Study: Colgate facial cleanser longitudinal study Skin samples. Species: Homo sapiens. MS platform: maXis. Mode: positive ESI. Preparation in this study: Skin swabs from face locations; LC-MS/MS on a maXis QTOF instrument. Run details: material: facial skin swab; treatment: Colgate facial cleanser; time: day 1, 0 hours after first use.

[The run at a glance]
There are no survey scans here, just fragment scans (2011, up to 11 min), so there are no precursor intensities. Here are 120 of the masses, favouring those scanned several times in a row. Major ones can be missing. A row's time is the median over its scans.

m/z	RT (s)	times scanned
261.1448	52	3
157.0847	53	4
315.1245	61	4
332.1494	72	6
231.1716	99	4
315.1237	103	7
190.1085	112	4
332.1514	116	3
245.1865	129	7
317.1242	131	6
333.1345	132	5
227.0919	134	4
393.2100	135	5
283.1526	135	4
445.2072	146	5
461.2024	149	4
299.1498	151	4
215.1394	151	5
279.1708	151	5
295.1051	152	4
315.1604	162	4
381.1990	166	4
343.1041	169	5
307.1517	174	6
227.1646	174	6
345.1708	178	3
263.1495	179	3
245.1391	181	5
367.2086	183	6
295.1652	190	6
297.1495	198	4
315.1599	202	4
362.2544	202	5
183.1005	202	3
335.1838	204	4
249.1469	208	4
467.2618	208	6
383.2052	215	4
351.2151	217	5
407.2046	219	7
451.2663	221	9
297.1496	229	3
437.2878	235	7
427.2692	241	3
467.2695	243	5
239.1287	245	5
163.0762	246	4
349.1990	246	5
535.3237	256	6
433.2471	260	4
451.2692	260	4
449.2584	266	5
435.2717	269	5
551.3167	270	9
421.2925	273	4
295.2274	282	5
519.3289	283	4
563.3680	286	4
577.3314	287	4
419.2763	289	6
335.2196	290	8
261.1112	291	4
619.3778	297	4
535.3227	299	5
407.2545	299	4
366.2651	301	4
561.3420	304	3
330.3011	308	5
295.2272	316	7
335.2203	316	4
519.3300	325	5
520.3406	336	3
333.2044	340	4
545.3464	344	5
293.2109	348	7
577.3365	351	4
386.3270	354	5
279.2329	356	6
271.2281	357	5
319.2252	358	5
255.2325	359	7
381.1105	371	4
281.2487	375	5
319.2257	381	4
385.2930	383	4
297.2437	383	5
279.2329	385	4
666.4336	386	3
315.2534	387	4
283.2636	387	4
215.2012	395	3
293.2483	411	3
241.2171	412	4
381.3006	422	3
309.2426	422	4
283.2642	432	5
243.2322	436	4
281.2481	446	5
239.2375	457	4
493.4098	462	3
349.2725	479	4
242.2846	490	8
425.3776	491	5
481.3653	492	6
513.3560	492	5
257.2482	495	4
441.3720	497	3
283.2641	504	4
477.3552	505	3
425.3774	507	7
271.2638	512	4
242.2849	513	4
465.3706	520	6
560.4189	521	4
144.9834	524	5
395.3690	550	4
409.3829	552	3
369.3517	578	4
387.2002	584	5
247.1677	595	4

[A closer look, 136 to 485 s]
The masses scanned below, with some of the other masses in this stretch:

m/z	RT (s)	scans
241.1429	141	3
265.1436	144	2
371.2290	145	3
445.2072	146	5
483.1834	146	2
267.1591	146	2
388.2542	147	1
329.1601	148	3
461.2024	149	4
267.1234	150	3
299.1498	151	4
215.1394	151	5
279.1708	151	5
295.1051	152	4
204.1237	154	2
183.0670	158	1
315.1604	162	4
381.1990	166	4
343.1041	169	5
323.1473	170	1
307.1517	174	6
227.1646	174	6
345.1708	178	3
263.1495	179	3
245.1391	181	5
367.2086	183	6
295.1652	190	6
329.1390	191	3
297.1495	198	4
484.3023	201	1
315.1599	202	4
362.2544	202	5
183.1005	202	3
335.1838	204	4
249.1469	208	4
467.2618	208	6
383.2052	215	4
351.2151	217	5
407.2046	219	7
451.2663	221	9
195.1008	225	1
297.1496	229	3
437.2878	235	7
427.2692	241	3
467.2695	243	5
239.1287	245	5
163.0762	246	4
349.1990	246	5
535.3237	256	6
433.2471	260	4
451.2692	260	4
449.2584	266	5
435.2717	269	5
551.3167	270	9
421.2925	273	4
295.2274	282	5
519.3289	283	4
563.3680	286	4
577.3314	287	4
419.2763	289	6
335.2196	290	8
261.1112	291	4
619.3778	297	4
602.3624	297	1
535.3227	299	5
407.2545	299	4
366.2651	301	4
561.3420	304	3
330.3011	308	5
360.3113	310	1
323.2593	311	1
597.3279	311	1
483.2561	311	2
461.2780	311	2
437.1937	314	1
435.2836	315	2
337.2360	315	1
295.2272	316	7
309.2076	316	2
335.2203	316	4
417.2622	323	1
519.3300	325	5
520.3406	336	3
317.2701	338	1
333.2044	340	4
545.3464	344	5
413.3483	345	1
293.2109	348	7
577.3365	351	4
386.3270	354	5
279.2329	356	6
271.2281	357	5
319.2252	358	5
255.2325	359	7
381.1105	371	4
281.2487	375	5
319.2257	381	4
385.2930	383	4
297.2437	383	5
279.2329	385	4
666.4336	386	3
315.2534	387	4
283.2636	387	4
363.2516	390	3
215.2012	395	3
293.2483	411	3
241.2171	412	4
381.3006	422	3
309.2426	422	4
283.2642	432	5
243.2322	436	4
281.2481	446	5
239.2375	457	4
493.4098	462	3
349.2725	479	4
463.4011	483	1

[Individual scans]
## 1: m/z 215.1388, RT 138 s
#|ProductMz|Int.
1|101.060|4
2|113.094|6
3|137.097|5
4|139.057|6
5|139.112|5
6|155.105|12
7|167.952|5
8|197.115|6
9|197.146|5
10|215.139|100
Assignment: Ion formula probably C10H19N2O3+. A better scan would help confirm this.

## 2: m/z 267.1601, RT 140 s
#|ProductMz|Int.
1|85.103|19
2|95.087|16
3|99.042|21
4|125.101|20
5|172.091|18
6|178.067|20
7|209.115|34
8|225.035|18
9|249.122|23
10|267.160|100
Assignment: Ion formula probably C15H23O4+. A better scan would help confirm this. Some main peaks are unassigned, so the spectrum may be mixed.

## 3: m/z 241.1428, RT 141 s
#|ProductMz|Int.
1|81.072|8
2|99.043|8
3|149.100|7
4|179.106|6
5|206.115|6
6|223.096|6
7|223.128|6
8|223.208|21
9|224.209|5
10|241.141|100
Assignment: Ion formula probably C13H21O4+. This spectrum alone may not be enough to confirm it.

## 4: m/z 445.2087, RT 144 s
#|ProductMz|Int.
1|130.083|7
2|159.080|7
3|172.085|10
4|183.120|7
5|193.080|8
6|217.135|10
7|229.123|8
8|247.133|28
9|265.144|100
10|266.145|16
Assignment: Likely formula C21H32O10 ([M+H]+, ion C21H33O10+). Estimated probability 0.81.
Assigned peaks:
159.080 C11H11O+
229.123 C15H17O2+
247.133 C15H19O3+ (C6H14O7 lost)
265.144 C15H21O4+ (C6H12O6 lost)
Candidates for C21H32O10 [M+H]+, with the chance of each:
43% dihydrophaseic acid 4-O-glucoside, CC(C=CC1(O)C2(C)COC1(C)CC(OC1OC(CO)C(O)C(O)C1O)C2)=CC(=O)O
57% none of these

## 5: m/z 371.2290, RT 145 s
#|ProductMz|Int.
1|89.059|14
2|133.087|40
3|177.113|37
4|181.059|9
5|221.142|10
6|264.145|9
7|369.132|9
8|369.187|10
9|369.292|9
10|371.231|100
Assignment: Small ions: 89.059 C4H9O2+. Commonly read as 89.059 (polyethylene glycol unit), though other structures fit. No formula scored well. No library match.

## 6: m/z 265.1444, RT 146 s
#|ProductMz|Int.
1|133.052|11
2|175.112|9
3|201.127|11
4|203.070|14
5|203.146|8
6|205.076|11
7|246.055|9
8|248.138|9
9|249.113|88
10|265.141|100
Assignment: Ion formula probably C15H21O4+. A better scan would help confirm this. Estimated probability 0.83.
Assigned peaks:
175.112 C12H15O+ (C3H6O3 lost)
201.127 C14H17O+ (CH2O2 + H2O lost)
203.070 C12H11O3+
249.113 C14H17O4+ (CH4 lost)

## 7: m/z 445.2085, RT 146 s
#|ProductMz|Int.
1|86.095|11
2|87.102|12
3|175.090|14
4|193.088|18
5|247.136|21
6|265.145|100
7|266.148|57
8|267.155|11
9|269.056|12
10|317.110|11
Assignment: Mass differences fit C6H12O6 to 265.145. Small ions: 86.095 C5H12N+. Candidate ion formulas, none certain: C22H29N4O6+, score 0.13. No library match.

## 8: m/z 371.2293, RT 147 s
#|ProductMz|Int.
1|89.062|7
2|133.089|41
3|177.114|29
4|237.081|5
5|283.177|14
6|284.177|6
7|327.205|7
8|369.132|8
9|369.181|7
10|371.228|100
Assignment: Ion formula probably C16H35O9+. A better scan would help confirm this.

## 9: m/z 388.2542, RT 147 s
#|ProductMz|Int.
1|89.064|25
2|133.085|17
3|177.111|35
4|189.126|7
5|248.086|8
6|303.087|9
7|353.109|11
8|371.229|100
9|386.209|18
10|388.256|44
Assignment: Likely Octaethylene glycol, OCCOCCOCCOCCOCCOCCOCCOCCO (C16H34O9, [M+NH4]+). Estimated probability 0.85. Likely class: Organooxygen compounds. A better scan would help confirm this.
Assigned peaks:
133.085 C6H13O3+ (*CCOCCOCCO)
177.111 C8H17O4+ (*CCOCCOCCOCCO)
189.126 C13H17O+
371.229 C16H35O9+ (NH3 lost)
388.256 precursor
Candidates for C16H34O9 [M+NH4]+, with the chance of each:
85% Octaethylene glycol, OCCOCCOCCOCCOCCOCCOCCOCCO
15% none of these

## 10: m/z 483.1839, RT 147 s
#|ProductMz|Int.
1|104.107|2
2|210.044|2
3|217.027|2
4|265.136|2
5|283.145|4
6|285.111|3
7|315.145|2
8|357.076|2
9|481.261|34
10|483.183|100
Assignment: Ion formula C21H32NaO11+; adduct and structure open. Another ion of the same compound would help confirm this.

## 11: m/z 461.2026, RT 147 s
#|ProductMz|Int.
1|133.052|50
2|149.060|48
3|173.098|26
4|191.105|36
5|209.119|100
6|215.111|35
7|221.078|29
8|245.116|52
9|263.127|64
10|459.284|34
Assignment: Ion formula C21H33O11+; adduct and structure open. A better scan would help confirm this.

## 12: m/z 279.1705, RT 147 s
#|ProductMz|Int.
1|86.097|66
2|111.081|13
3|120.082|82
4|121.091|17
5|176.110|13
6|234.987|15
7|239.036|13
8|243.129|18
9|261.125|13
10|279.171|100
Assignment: Likely formula C15H22N2O3 ([M+H]+, ion C15H23N2O3+).

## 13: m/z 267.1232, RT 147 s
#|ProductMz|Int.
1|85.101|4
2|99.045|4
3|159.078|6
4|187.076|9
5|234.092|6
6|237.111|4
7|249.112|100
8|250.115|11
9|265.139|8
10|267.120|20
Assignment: Likely formula C14H18O5 ([M+H]+, ion C14H19O5+). A better scan would help confirm this. Estimated probability 0.76.
Assigned peaks:
187.076 C12H11O2+
237.111 C13H17O4+ (CH2O lost)
249.112 C14H17O4+ (H2O lost)
267.120 precursor

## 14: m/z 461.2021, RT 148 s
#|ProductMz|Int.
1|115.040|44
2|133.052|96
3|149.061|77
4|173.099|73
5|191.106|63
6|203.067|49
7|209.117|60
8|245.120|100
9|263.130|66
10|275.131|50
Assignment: Ion formula C21H33O11+; adduct and structure open. A better scan would help confirm this. Some main peaks are unassigned, so the spectrum may be mixed.

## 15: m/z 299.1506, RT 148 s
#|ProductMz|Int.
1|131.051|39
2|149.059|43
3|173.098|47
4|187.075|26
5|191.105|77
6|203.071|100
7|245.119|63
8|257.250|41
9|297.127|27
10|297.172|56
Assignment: Ion formula probably C15H23O6+. A better scan would help confirm this.

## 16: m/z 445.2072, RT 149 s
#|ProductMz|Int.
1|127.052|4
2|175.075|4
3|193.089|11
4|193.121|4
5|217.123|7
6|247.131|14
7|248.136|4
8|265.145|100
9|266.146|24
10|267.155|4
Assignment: Ion formula C21H33O10+; adduct and structure open. A better scan would help confirm this.

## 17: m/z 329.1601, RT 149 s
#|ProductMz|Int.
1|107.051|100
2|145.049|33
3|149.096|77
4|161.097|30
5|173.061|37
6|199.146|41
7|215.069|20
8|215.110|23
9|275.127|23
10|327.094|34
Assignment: Ion formula probably C16H25O7+. A better scan would help confirm this.

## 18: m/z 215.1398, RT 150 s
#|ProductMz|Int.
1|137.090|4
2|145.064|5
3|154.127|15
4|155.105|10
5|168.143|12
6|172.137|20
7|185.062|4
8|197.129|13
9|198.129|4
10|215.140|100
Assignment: Ion formula C10H19N2O3+; adduct and structure open. A better scan would help confirm this.

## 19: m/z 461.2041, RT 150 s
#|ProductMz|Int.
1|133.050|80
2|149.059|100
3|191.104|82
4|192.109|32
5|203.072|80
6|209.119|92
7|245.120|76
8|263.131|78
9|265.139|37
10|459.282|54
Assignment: Ion formula C21H33O11+; adduct and structure open. A better scan would help confirm this. Some main peaks are unassigned, so the spectrum may be mixed.

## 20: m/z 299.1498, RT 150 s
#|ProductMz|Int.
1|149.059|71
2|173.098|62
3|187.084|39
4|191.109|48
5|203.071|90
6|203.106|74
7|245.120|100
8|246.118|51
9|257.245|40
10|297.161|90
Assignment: No formula scored well. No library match.

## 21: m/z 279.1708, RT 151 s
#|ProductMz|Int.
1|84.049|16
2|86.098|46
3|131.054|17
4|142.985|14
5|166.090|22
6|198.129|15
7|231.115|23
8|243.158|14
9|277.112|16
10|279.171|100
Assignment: Ion formula C15H23N2O3+; adduct and structure open. A better scan would help confirm this.

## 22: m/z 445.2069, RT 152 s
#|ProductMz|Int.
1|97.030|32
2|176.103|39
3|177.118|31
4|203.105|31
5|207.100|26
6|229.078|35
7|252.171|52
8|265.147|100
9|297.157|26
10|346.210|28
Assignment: Ion formula C21H33O10+; adduct and structure open. A better scan would help confirm this. Some main peaks are unassigned, so the spectrum may be mixed.

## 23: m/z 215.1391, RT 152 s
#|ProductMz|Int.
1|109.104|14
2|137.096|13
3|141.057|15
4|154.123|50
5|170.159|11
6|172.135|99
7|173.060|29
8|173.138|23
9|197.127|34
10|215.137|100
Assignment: Ion formula C10H19N2O3+; adduct and structure open. A better scan would help confirm this.

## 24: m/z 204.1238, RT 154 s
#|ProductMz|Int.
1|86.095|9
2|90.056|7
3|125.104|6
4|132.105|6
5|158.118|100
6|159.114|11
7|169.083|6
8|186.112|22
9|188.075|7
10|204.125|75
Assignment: Mass differences fit CH2O2 to 158.118. Candidate ion formulas, none certain: C9H18NO4+, score 0.88. The first would be C9H17NO4 as [M+H]+. If C9H18NO4+: peaks explained: 186.112 C9H16NO3+, 158.118 C8H16NO2+, 90.056 C3H8NO2+. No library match.

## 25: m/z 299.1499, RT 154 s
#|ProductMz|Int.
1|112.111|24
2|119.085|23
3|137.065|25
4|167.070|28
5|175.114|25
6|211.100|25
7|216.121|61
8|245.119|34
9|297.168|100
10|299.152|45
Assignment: Ion formula probably C15H23O6+. A better scan would help confirm this. Some main peaks are unassigned, so the spectrum may be mixed.

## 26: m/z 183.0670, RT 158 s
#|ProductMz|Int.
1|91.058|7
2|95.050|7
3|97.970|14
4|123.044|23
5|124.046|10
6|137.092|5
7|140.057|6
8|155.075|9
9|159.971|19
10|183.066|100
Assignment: Small ions: 95.050 C6H7O+. No formula scored well. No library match.

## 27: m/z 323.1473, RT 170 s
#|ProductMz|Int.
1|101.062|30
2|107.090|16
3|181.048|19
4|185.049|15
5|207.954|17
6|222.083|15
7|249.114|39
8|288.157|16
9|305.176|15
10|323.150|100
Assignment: No formula scored well. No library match.

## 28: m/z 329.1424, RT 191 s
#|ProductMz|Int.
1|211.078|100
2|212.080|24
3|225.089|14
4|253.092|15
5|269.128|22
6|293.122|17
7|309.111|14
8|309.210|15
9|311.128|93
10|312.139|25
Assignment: Mass differences fit 2 H2O to 293.122. No formula scored well. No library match.

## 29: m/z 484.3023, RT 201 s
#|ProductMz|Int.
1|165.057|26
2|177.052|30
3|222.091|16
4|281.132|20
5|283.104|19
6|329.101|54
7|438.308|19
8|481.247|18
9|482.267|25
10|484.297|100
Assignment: No formula scored well. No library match.

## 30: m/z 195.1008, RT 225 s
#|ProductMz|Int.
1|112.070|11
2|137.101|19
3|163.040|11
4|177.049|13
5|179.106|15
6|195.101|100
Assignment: Ion formula probably C11H15O3+.

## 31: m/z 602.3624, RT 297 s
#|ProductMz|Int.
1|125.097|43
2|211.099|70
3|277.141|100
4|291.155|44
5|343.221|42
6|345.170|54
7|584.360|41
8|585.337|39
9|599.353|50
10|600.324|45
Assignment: Mass differences fit NH3 to 585.337. Small ions: 125.097 C8H13O+. No formula scored well. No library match.

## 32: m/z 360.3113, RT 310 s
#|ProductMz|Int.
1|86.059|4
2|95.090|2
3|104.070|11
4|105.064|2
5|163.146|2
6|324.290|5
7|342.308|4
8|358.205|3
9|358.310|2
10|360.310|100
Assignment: Ion formula probably C20H42NO4+. A better scan would help confirm this.

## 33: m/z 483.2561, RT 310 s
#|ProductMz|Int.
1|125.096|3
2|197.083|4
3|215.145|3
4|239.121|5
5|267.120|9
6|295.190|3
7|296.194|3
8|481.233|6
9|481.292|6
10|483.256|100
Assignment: Ion formula C23H40NaO9+; adduct and structure open. Another ion of the same compound would help confirm this.

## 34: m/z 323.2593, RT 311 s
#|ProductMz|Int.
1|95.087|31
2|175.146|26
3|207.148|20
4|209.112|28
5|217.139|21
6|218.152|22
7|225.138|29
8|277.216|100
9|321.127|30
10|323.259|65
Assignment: Ion formula probably C20H35O3+. A better scan would help confirm this. Some main peaks are unassigned, so the spectrum may be mixed.

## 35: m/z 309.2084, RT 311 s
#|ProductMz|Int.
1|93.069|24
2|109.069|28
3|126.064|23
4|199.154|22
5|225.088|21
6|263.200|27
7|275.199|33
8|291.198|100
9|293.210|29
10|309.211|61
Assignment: Mass differences fit H2O to 291.198. No formula scored well. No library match.

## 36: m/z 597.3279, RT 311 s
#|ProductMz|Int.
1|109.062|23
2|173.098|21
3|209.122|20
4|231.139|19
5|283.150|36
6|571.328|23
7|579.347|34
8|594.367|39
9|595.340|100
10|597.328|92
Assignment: Ion formula probably C29H50NaO11+. Another ion of the same compound would help confirm this.

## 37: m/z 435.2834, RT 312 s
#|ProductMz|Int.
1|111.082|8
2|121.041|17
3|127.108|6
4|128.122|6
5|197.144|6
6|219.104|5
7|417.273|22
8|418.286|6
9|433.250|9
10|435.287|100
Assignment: Ion formula probably C24H39N2O5+. A better scan would help confirm this.

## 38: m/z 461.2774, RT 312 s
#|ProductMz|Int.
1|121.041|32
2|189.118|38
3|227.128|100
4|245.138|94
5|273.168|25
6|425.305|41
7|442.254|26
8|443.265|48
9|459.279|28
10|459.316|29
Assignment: Ion formula probably C23H41O9+. A better scan would help confirm this. Some main peaks are unassigned, so the spectrum may be mixed.

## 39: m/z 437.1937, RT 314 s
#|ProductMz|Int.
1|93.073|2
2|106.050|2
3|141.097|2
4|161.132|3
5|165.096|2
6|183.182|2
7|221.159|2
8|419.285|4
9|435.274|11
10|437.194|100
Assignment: Ion formula probably C24H30NaO6+. A better scan would help confirm this.

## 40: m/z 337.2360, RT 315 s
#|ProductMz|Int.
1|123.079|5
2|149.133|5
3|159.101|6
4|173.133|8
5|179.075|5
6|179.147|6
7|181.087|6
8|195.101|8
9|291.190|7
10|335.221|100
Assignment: Ion formula probably C20H33O4+.

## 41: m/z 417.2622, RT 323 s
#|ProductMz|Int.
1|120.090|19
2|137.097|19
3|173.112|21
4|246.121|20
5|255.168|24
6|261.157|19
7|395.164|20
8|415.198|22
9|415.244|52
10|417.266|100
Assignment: Small ions: 137.097 C9H13O+. No formula scored well. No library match.

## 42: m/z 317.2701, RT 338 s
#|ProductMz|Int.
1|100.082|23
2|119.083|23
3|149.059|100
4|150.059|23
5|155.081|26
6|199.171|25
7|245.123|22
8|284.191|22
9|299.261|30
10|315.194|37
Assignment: Ion formula C18H37O4+; adduct and structure open. A better scan would help confirm this. Some main peaks are unassigned, so the spectrum may be mixed.

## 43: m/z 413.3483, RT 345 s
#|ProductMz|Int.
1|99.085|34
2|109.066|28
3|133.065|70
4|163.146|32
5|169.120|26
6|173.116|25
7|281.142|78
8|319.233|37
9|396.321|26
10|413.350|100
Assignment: Mass differences fit NH3 to 396.321. No formula scored well. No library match.

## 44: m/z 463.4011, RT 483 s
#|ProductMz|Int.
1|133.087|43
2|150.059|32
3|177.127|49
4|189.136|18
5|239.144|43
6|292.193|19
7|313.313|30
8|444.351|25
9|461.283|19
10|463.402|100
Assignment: Ion formula probably C26H55O6+. A better scan would help confirm this.

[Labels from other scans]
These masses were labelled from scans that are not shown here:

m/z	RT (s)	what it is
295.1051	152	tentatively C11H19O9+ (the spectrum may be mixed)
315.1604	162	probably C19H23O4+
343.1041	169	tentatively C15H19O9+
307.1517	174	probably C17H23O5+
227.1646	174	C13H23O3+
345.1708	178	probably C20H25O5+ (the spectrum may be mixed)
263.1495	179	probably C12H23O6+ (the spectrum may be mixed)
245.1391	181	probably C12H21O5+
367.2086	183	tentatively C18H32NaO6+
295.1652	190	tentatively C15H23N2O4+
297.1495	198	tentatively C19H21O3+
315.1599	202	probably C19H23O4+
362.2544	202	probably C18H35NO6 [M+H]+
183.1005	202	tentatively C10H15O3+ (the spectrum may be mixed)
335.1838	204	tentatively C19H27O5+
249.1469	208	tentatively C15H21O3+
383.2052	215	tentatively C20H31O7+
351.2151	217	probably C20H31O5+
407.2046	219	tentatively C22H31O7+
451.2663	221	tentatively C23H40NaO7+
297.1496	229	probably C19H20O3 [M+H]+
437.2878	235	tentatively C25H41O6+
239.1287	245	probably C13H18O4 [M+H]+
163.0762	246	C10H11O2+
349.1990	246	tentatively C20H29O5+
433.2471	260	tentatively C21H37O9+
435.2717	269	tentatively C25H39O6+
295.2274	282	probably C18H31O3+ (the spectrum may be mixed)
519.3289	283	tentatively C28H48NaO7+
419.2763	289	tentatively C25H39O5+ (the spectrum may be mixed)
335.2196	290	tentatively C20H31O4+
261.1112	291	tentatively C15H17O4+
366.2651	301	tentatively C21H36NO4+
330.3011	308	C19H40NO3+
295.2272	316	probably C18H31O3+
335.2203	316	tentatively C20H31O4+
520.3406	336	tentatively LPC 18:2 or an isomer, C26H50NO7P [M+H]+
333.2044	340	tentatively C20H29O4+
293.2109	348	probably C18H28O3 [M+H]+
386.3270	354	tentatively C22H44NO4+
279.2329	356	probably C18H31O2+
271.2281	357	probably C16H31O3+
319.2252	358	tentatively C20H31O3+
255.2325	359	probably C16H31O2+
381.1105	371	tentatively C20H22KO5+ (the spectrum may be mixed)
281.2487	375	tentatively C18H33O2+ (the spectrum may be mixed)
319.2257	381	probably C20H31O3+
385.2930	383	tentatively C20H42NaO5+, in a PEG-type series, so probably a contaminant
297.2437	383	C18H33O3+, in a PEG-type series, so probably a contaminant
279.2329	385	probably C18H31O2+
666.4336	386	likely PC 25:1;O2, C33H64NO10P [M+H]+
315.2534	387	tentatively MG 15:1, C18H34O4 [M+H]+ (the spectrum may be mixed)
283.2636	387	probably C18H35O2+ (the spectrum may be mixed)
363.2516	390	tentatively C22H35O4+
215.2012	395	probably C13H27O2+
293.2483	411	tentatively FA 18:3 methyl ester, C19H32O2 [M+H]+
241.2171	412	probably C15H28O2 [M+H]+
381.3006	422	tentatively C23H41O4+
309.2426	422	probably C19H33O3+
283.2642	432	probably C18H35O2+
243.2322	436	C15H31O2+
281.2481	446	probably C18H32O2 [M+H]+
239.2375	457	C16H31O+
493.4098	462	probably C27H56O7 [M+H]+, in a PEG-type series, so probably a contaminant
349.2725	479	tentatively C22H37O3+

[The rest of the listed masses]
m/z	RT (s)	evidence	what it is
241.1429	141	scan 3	tentatively C13H21O4+
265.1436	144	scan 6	tentatively C15H21O4+
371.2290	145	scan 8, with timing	probably [M+H]+ of the molecule that gives 388.2542 (likely Octaethylene glycol), usually a lab contaminant
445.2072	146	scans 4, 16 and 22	probably C21H32O10 [M+H]+
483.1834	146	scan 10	probably C21H32NaO11+
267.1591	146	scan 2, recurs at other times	tentatively C15H23O4+ (the spectrum may be mixed) (perhaps background, or a peak's tail)
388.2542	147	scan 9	likely Octaethylene glycol, C16H34O9 [M+NH4]+, usually a lab contaminant
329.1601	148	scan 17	tentatively C16H25O7+
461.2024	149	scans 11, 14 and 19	probably C21H33O11+
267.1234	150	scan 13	probably C14H18O5 [M+H]+
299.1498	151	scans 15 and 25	tentatively C15H23O6+
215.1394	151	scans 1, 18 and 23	tentatively C10H19N2O3+
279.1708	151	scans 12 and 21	probably C15H22N2O3 [M+H]+
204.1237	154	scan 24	no label
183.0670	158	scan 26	no label
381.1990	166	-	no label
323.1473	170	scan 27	no label
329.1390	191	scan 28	no label
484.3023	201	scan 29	no label
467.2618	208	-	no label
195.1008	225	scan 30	tentatively C11H15O3+
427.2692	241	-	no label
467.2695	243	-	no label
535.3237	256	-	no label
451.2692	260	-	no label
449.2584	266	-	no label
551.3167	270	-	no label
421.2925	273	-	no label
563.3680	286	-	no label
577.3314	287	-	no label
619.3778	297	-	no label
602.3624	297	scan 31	no label
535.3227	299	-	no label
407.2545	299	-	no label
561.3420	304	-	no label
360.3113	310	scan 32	tentatively C20H42NO4+
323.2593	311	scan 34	tentatively C20H35O3+ (the spectrum may be mixed)
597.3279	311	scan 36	tentatively C29H50NaO11+
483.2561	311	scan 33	probably C23H40NaO9+
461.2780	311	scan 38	tentatively C23H41O9+ (the spectrum may be mixed)
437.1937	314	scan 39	tentatively C24H30NaO6+
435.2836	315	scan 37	tentatively C24H39N2O5+
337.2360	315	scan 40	tentatively C20H33O4+
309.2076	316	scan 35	no label
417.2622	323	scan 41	no label
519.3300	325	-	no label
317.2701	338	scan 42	probably C18H37O4+ (the spectrum may be mixed)
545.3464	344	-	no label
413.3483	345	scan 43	no label
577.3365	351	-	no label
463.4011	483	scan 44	tentatively C26H55O6+

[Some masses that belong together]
- At 147 s, 2 masses probably come from one molecule, likely Octaethylene glycol (C16H34O9), usually a lab contaminant: 388.2542 [M+NH4]+ and 371.2290 [M+H]+.